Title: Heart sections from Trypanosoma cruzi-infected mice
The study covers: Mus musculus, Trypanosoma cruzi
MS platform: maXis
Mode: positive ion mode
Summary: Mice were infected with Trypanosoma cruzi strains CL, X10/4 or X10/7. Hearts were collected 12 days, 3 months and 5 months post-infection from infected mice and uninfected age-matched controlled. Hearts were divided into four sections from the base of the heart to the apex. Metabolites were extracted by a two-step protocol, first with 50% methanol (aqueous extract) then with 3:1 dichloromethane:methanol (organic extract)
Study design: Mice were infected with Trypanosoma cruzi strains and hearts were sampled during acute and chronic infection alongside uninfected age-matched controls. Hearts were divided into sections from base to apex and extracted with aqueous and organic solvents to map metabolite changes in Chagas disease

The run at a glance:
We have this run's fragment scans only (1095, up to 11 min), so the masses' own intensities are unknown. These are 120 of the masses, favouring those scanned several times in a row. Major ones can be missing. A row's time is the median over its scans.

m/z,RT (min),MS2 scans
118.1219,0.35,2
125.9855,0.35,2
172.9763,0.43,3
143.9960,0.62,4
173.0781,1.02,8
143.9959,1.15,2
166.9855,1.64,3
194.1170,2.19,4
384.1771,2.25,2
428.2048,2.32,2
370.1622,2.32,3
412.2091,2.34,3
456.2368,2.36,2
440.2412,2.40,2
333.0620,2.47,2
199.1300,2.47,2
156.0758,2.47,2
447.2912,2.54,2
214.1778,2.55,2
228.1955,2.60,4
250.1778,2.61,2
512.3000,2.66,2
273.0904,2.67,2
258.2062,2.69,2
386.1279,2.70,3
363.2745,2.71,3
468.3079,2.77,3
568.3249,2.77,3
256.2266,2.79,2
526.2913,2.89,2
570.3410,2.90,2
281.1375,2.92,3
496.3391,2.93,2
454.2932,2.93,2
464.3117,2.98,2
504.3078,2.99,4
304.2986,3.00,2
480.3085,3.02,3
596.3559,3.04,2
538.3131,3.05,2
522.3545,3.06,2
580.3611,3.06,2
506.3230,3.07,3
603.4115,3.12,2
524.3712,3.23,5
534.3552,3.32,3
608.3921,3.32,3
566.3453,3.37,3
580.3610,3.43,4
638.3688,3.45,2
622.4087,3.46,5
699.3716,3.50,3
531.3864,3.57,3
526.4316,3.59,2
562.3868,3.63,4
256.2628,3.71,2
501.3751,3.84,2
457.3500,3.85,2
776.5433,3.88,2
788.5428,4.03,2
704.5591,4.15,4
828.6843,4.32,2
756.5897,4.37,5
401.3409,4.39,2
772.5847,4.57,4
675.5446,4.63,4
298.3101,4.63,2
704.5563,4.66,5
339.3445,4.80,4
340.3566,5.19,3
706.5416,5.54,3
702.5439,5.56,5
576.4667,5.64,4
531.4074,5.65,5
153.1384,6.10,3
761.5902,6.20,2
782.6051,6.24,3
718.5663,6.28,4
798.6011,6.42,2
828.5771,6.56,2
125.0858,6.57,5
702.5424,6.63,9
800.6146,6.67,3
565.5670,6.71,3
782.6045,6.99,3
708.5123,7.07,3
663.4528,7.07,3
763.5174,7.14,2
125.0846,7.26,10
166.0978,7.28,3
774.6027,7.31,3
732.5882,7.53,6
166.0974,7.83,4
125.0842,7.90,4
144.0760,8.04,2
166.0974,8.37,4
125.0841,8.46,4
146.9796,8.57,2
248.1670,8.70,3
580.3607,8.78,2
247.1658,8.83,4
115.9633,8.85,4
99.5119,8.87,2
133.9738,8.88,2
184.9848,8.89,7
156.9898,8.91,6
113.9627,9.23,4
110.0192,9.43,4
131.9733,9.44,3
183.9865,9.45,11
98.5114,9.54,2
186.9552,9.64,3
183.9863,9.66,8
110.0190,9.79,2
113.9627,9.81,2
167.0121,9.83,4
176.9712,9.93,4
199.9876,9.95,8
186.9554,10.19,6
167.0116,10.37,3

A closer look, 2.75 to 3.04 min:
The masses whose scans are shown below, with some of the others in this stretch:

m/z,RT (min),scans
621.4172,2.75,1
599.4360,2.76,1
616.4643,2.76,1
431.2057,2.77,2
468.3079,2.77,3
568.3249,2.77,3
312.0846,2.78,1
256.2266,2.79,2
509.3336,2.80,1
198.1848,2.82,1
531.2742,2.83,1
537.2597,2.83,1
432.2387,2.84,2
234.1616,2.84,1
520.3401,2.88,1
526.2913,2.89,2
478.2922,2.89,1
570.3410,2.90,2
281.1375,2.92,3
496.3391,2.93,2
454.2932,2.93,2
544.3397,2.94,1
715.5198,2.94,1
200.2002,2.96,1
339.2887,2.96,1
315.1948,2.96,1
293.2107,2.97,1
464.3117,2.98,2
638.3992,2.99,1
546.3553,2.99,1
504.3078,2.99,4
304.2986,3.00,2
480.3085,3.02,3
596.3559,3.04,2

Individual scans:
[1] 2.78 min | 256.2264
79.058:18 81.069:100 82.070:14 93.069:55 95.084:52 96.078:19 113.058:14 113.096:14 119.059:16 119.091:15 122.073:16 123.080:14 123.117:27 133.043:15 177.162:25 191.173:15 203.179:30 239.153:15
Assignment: Ion formula probably C15H30NO2+. (p = 0.83).
Peak formulas, by exact mass: 81.069 = C6H9+ | 93.069 = C7H9+ | 95.084 = C7H11+ | 113.058 = C6H9O2+ | 113.096 = C7H13O+ | 123.080 = C8H11O+ | 123.117 = C9H15+ | 177.162 = C13H21+ | 203.179 = C15H23+

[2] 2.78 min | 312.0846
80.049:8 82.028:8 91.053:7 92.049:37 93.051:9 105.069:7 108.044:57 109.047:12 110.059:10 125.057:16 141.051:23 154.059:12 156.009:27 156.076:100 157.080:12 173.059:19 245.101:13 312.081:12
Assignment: [M+H]+ of C12H14N4O4S; a weak lead is Sulfadimethoxine, COc1cc(NS(=O)(=O)c2ccc(N)cc2)nc(OC)n1 or something close to it. The selected precursor is its M+1 isotope peak. (p = 0.68)

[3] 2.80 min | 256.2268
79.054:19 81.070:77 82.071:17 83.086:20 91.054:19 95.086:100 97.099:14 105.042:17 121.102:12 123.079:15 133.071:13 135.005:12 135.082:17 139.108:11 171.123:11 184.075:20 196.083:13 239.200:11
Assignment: Ion formula C15H30NO2+; adduct and structure open. (p = 0.94).
Peak formulas, by exact mass: 79.054 = C6H7+ | 81.070 = C6H9+ | 83.086 = C6H11+ | 91.054 = C7H7+ | 95.086 = C7H11+ | 97.099 = C7H13+ | 121.102 = C9H13+ | 123.079 = C8H11O+ | 239.200 = C15H27O2+

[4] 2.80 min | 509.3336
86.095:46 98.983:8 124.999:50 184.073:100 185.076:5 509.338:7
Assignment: Ion formula C24H50N2O7P+; adduct and structure open. (p = 0.96).
Peak formulas, by exact mass: 86.095 = C5H12N+ | 98.983 = H4O4P+ | 509.338 = precursor

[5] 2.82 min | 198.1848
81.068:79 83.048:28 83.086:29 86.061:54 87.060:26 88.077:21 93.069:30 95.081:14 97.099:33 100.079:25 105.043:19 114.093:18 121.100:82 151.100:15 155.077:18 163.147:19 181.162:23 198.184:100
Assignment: Ion formula C12H24NO+; adduct and structure open. (p = 0.97).
Candidates, with the chance of each: 3-hydroxydodecanamide, CCCCCCCCCC(O)CC(N)=O as [M+H-H2O]+ 0.20 | Azacyclotridecan-2-one, O=C1CCCCCCCCCCCN1 as [M+H]+ 0.12 | 4-(2,2,3-trimethylcyclopentyl)butanamide, CC1CCC(CCCC(N)=O)C1(C)C as [M+H]+ 0.05 | something else 0.63
Peak formulas, by exact mass: 81.068 = C6H9+ | 83.048 = C5H7O+ | 83.086 = C6H11+ | 86.061 = C4H8NO+ | 88.077 = C4H10NO+ | 93.069 = C7H9+ | 97.099 = C7H13+ | 121.100 = C9H13+ | 163.147 = C12H19+ | 198.184 = precursor

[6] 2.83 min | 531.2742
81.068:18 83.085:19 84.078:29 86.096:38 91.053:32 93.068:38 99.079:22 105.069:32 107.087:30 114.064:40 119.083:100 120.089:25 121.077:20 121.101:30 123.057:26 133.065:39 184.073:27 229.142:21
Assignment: Low-mass fragments fit 121.101 C9H13+, 86.096 C5H12N+, 83.085 C6H11+.

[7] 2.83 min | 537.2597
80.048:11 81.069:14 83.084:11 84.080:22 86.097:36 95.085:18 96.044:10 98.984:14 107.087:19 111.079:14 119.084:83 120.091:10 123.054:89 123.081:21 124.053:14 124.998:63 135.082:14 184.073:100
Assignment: Low-mass fragments fit 123.081 C8H11O+, 86.097 C5H12N+, 84.080 C5H10N+, 83.084 C6H11+.

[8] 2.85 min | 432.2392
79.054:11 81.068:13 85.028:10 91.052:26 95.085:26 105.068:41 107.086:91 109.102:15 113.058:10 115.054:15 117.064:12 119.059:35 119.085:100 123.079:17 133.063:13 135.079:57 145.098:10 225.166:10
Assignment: Ion formula C24H34NO6+; adduct and structure open. A better scan would help confirm this. (p = 0.95).
Peak formulas, by exact mass: 79.054 = C6H7+ | 81.068 = C6H9+ | 85.028 = C4H5O2+ | 95.085 = C7H11+ | 105.068 = C8H9+ | 107.086 = C8H11+ | 109.102 = C8H13+ | 113.058 = C6H9O2+ | 115.054 = C9H7+ | 119.085 = C9H11+ | 123.079 = C8H11O+ | 133.063 = C9H9O+ | 135.079 = C9H11O+

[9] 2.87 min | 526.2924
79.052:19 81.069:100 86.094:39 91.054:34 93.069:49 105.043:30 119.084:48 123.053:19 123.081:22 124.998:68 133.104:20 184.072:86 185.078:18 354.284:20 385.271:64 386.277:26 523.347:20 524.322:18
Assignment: Ion formula C27H45NO7P+; adduct and structure open. (p = 0.97). Likely class: Glycerophospholipids. A better scan would help confirm this.
Peak formulas, by exact mass: 79.052 = C6H7+ | 81.069 = C6H9+ | 91.054 = C7H7+ | 93.069 = C7H9+ | 119.084 = C9H11+ | 385.271 = C25H37O3+

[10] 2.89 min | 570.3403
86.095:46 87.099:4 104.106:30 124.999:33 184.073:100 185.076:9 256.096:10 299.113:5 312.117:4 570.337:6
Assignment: Formula candidates: C31H49NNaO7+ 0.12. Low-mass fragments fit 104.106 C5H14NO+, 86.095 C5H12N+.

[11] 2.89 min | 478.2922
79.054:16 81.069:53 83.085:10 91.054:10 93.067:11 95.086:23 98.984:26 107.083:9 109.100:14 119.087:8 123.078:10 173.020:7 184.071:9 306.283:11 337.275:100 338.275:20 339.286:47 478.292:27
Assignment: Ion formula probably C23H45NO7P+. (p = 0.87).
Peak formulas, by exact mass: 79.054 = C6H7+ | 81.069 = C6H9+ | 83.085 = C6H11+ | 91.054 = C7H7+ | 95.086 = C7H11+ | 98.984 = H4O4P+ | 107.083 = C8H11+ | 109.100 = C8H13+ | 173.020 = C3H10O6P+ | 337.275 = C21H37O3+ | 339.286 = C21H39O3+ | 478.292 = precursor

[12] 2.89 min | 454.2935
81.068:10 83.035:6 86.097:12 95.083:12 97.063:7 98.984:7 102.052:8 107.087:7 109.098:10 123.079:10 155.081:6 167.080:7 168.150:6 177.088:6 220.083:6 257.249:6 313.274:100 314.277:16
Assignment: [M+H]+ of LPE 16:0, C21H44NO7P (rule-based lipid annotation). The spectrum gives chain length, not branching or attachment site.
Peak formulas, by exact mass: 81.068 = C6H9+ | 97.063 = C6H9O+ | 98.984 = H4O4P+ | 123.079 = C8H11O+ | 155.081 = C5H16O3P+ | 257.249 = C16H33O2+ | 313.274 = C19H37O3+

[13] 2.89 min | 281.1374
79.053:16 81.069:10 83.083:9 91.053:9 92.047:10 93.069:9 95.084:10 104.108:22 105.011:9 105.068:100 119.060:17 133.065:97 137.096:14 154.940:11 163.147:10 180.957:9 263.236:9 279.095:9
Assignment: Ion formula probably C15H21O5+. (p = 0.59).
Peak formulas, by exact mass: 79.053 = C6H7+ | 81.069 = C6H9+ | 91.053 = C7H7+ | 93.069 = C7H9+ | 95.084 = C7H11+ | 105.068 = C8H9+ | 133.065 = C9H9O+ | 137.096 = C9H13O+ | 163.147 = C12H19+

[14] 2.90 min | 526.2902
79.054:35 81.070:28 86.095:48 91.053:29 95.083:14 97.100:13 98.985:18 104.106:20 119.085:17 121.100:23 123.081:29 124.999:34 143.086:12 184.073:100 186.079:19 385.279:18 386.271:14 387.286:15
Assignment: A weak lead: LPE 22:6, C27H44NO7P, [M+H]+. A better scan would help confirm this. (p = 0.64).
Peak formulas, by exact mass: 79.054 = C6H7+ | 81.070 = C6H9+ | 86.095 = C5H12N+ | 91.053 = C7H7+ | 97.100 = C7H13+ | 104.106 = C5H14NO+ | 119.085 = C9H11+ | 121.100 = C9H13+ | 143.086 = C11H11+ | 387.286 = C25H39O3+

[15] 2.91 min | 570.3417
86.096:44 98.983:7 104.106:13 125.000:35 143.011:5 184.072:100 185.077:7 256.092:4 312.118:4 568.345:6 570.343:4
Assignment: Formula candidates: C31H49NNaO7+ 0.12. Low-mass fragments fit 104.106 C5H14NO+, 86.096 C5H12N+.

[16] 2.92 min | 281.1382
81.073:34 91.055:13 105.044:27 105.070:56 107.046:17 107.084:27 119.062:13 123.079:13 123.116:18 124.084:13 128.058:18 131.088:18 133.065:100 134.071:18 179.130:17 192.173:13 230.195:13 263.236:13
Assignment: Ion formula probably C15H21O5+. (p = 0.82).
Peak formulas, by exact mass: 91.055 = C7H7+ | 105.070 = C8H9+ | 107.084 = C8H11+ | 123.079 = C8H11O+ | 123.116 = C9H15+ | 133.065 = C9H9O+

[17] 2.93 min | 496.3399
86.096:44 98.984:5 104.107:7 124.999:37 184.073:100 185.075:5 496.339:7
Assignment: Lipid: LPC 16:0 (C24H50NO7P, [M+H]+).
Peak formulas, by exact mass: 86.096 = C5H12N+ | 98.984 = H4O4P+ | 104.107 = C5H14NO+ | 496.339 = precursor

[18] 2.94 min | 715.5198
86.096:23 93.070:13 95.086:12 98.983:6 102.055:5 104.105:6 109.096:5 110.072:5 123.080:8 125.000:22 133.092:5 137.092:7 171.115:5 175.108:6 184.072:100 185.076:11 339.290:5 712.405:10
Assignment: Low-mass fragments fit 104.105 C5H14NO+, 102.055 C4H8NO2+, 95.086 C7H11+, 93.070 C7H9+, 86.096 C5H12N+.

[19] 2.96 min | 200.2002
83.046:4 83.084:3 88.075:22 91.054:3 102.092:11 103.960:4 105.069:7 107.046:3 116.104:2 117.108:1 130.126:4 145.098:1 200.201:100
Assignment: [M+H]+ of C12H25NO; a weak lead is Dodecanamide, CCCCCCCCCCCC(N)=O or something close to it. (p = 0.54).
Peak formulas, by exact mass: 83.084 = C6H11+ | 88.075 = C4H10NO+ | 102.092 = C5H12NO+ | 200.201 = precursor

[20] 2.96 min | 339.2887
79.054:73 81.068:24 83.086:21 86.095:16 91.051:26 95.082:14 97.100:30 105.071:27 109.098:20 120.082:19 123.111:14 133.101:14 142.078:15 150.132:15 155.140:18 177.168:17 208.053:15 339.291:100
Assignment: Low-mass fragments fit 97.100 C7H13+, 86.095 C5H12N+, 83.086 C6H11+.

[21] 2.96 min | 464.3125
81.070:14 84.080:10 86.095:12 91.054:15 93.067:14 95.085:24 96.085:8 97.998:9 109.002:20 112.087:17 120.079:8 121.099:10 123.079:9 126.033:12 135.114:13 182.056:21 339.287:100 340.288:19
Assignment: Ion formula probably C23H47NO6P+. A better scan would help confirm this. (p = 0.84).
Peak formulas, by exact mass: 81.070 = C6H9+ | 84.080 = C5H10N+ | 86.095 = C5H12N+ | 91.054 = C7H7+ | 95.085 = C7H11+ | 120.079 = C8H10N+ | 121.099 = C9H13+ | 123.079 = C8H11O+ | 182.056 = C5H13NO4P+ | 339.287 = C21H39O3+

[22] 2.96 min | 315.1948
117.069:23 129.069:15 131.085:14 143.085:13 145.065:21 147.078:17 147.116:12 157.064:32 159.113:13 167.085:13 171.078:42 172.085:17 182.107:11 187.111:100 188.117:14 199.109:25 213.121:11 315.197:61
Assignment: C20H27O3+; most likely C20H26O3 as [M+H]+. No structure assigned. (p = 0.87).
Candidates, with the chance of each: CC(C)c1ccc2c(c1)C(=O)CC1C(C)(C(=O)O)CCCC21C as [M+H]+ 0.31 | CC(C)c1ccc2c(c1)C(=O)CC1C(C)(OC=O)CCCC21C as [M+H]+ 0.12 | CC(C)c1ccc2c(c1)C(OO)CC1C(C)(C(=O)O)CCCC21C as [M+H-H2O]+ 0.05 | CC(C)(O)c1ccc2c(c1)C(O)CC1C(C)(C(=O)O)CCCC21C as [M+H-H2O]+ 0.03 | something else 0.49
Peak formulas, by exact mass: 117.069 = C9H9+ | 129.069 = C10H9+ | 131.085 = C10H11+ | 143.085 = C11H11+ | 145.065 = C10H9O+ | 147.078 = C10H11O+ | 147.116 = C11H15+ | 157.064 = C11H9O+ | 167.085 = C13H11+ | 171.078 = C12H11O+ | 187.111 = C13H15O+ | 199.109 = C14H15O+ | 315.197 = precursor

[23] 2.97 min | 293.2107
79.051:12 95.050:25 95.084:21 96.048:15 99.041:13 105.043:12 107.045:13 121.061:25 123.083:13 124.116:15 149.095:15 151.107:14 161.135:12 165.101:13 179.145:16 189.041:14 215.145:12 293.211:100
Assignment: Ion formula probably C18H29O3+. Some main peaks are unassigned, so the spectrum may be mixed.

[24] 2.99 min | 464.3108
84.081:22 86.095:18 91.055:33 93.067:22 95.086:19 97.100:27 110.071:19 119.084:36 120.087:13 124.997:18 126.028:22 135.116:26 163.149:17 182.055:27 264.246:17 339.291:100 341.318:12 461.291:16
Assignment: Ion formula probably C23H47NO6P+. A better scan would help confirm this. (p = 0.70).
Peak formulas, by exact mass: 84.081 = C5H10N+ | 86.095 = C5H12N+ | 91.055 = C7H7+ | 95.086 = C7H11+ | 97.100 = C7H13+ | 119.084 = C9H11+ | 135.116 = C10H15+ | 182.055 = C5H13NO4P+

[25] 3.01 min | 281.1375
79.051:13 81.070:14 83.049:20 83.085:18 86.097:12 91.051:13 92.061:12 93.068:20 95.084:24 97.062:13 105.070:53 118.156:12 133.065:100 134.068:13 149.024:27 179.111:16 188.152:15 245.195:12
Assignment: Low-mass fragments fit 105.070 C8H9+, 86.097 C5H12N+, 83.085 C6H11+, 81.070 C6H9+.

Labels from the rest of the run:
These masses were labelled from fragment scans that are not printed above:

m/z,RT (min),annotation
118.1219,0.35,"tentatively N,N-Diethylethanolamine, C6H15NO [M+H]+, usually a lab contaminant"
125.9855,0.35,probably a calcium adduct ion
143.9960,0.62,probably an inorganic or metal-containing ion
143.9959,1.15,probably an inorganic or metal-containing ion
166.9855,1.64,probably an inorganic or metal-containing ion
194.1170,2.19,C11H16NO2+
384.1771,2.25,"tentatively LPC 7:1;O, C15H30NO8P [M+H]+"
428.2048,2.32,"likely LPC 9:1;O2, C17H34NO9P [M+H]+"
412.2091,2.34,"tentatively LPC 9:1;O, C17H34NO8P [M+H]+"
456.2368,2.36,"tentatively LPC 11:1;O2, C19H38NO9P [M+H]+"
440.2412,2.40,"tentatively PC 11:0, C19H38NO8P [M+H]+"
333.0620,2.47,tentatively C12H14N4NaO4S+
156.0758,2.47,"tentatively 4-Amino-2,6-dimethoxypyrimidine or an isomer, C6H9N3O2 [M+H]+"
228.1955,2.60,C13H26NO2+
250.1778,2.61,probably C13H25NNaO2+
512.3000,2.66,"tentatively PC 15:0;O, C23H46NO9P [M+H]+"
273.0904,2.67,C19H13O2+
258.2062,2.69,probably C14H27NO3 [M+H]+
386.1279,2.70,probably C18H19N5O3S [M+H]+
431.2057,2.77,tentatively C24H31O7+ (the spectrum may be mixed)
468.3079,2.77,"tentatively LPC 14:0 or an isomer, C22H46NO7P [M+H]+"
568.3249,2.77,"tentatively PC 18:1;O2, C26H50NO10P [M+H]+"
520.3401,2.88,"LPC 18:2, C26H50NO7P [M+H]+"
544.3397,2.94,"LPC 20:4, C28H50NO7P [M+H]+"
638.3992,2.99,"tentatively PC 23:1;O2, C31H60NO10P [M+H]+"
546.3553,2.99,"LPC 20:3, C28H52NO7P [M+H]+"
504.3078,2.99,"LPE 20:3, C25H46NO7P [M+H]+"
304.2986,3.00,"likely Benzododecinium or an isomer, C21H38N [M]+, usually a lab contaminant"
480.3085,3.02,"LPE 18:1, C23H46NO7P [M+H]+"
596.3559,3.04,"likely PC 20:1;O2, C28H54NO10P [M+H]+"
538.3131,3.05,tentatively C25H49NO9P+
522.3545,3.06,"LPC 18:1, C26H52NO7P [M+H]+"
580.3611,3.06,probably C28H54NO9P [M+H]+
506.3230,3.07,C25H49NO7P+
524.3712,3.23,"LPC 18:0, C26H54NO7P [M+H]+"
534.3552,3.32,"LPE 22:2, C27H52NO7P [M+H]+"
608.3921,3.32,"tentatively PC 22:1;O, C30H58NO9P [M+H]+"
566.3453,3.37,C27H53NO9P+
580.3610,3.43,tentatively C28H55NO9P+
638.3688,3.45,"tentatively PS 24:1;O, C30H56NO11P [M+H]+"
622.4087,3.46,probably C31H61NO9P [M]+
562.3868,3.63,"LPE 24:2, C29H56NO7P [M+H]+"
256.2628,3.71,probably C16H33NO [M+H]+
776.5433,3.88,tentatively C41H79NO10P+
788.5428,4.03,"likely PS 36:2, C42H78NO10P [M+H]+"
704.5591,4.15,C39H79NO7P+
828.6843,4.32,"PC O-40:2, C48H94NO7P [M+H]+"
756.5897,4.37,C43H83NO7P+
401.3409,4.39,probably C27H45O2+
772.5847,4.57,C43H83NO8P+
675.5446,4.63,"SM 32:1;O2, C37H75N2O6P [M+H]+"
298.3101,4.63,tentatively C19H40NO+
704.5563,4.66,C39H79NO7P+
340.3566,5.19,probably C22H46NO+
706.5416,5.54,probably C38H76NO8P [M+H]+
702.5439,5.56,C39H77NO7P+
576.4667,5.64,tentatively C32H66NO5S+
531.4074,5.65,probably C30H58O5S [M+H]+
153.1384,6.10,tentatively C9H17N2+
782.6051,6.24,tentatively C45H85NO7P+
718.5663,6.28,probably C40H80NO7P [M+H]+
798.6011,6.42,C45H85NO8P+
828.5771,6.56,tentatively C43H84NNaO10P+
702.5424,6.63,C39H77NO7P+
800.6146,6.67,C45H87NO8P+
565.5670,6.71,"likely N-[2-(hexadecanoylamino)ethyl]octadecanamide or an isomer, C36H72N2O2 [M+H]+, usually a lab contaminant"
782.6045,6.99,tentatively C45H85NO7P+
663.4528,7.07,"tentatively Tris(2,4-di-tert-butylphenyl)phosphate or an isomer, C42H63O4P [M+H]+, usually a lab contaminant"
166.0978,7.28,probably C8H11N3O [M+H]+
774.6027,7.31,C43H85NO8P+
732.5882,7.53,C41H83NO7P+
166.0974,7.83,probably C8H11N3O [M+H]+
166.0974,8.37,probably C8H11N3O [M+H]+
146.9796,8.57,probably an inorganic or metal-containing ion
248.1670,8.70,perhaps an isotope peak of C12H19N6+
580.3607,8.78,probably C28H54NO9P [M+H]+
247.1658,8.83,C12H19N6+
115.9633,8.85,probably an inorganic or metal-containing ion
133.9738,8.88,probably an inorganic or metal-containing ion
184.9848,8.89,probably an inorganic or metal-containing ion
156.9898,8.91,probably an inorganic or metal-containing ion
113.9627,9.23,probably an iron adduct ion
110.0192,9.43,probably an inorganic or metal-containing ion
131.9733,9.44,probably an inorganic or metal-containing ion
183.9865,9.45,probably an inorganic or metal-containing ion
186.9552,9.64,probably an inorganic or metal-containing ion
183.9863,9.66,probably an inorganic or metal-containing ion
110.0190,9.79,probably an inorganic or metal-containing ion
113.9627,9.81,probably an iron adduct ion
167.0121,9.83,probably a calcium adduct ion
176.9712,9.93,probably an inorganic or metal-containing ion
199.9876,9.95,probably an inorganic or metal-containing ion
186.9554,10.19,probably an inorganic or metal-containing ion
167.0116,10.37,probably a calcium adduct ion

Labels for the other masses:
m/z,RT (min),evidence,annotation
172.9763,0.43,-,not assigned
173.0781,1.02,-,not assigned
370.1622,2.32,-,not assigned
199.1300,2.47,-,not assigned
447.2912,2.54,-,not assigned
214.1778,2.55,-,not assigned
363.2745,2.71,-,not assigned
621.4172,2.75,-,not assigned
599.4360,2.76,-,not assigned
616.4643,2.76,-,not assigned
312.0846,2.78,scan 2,perhaps an isotope peak of C12H15N4O4S+
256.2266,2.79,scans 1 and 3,tentatively C15H30NO2+
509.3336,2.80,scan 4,C24H50N2O7P+
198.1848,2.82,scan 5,C12H24NO+
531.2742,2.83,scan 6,not assigned
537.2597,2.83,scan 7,not assigned
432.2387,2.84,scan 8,probably C24H34NO6+
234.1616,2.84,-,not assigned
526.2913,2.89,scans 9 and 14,"tentatively LPE 22:6, C27H44NO7P [M+H]+"
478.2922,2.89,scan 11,tentatively C23H45NO7P+
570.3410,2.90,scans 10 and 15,not assigned
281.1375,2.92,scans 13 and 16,tentatively C15H21O5+
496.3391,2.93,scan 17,"LPC 16:0, C24H50NO7P [M+H]+"
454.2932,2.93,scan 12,"LPE 16:0, C21H44NO7P [M+H]+"
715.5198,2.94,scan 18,not assigned
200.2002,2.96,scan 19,"tentatively Dodecanamide or an isomer, C12H25NO [M+H]+, usually a lab contaminant"
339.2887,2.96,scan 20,not assigned
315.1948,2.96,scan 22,probably C20H26O3 [M+H]+
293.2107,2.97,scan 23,tentatively C18H29O3+ (the spectrum may be mixed)
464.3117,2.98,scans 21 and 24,tentatively C23H47NO6P+
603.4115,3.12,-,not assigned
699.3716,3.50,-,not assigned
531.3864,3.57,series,"probably a PEG-type polymer or detergent, in a series 44.026 Da apart in neutral mass"
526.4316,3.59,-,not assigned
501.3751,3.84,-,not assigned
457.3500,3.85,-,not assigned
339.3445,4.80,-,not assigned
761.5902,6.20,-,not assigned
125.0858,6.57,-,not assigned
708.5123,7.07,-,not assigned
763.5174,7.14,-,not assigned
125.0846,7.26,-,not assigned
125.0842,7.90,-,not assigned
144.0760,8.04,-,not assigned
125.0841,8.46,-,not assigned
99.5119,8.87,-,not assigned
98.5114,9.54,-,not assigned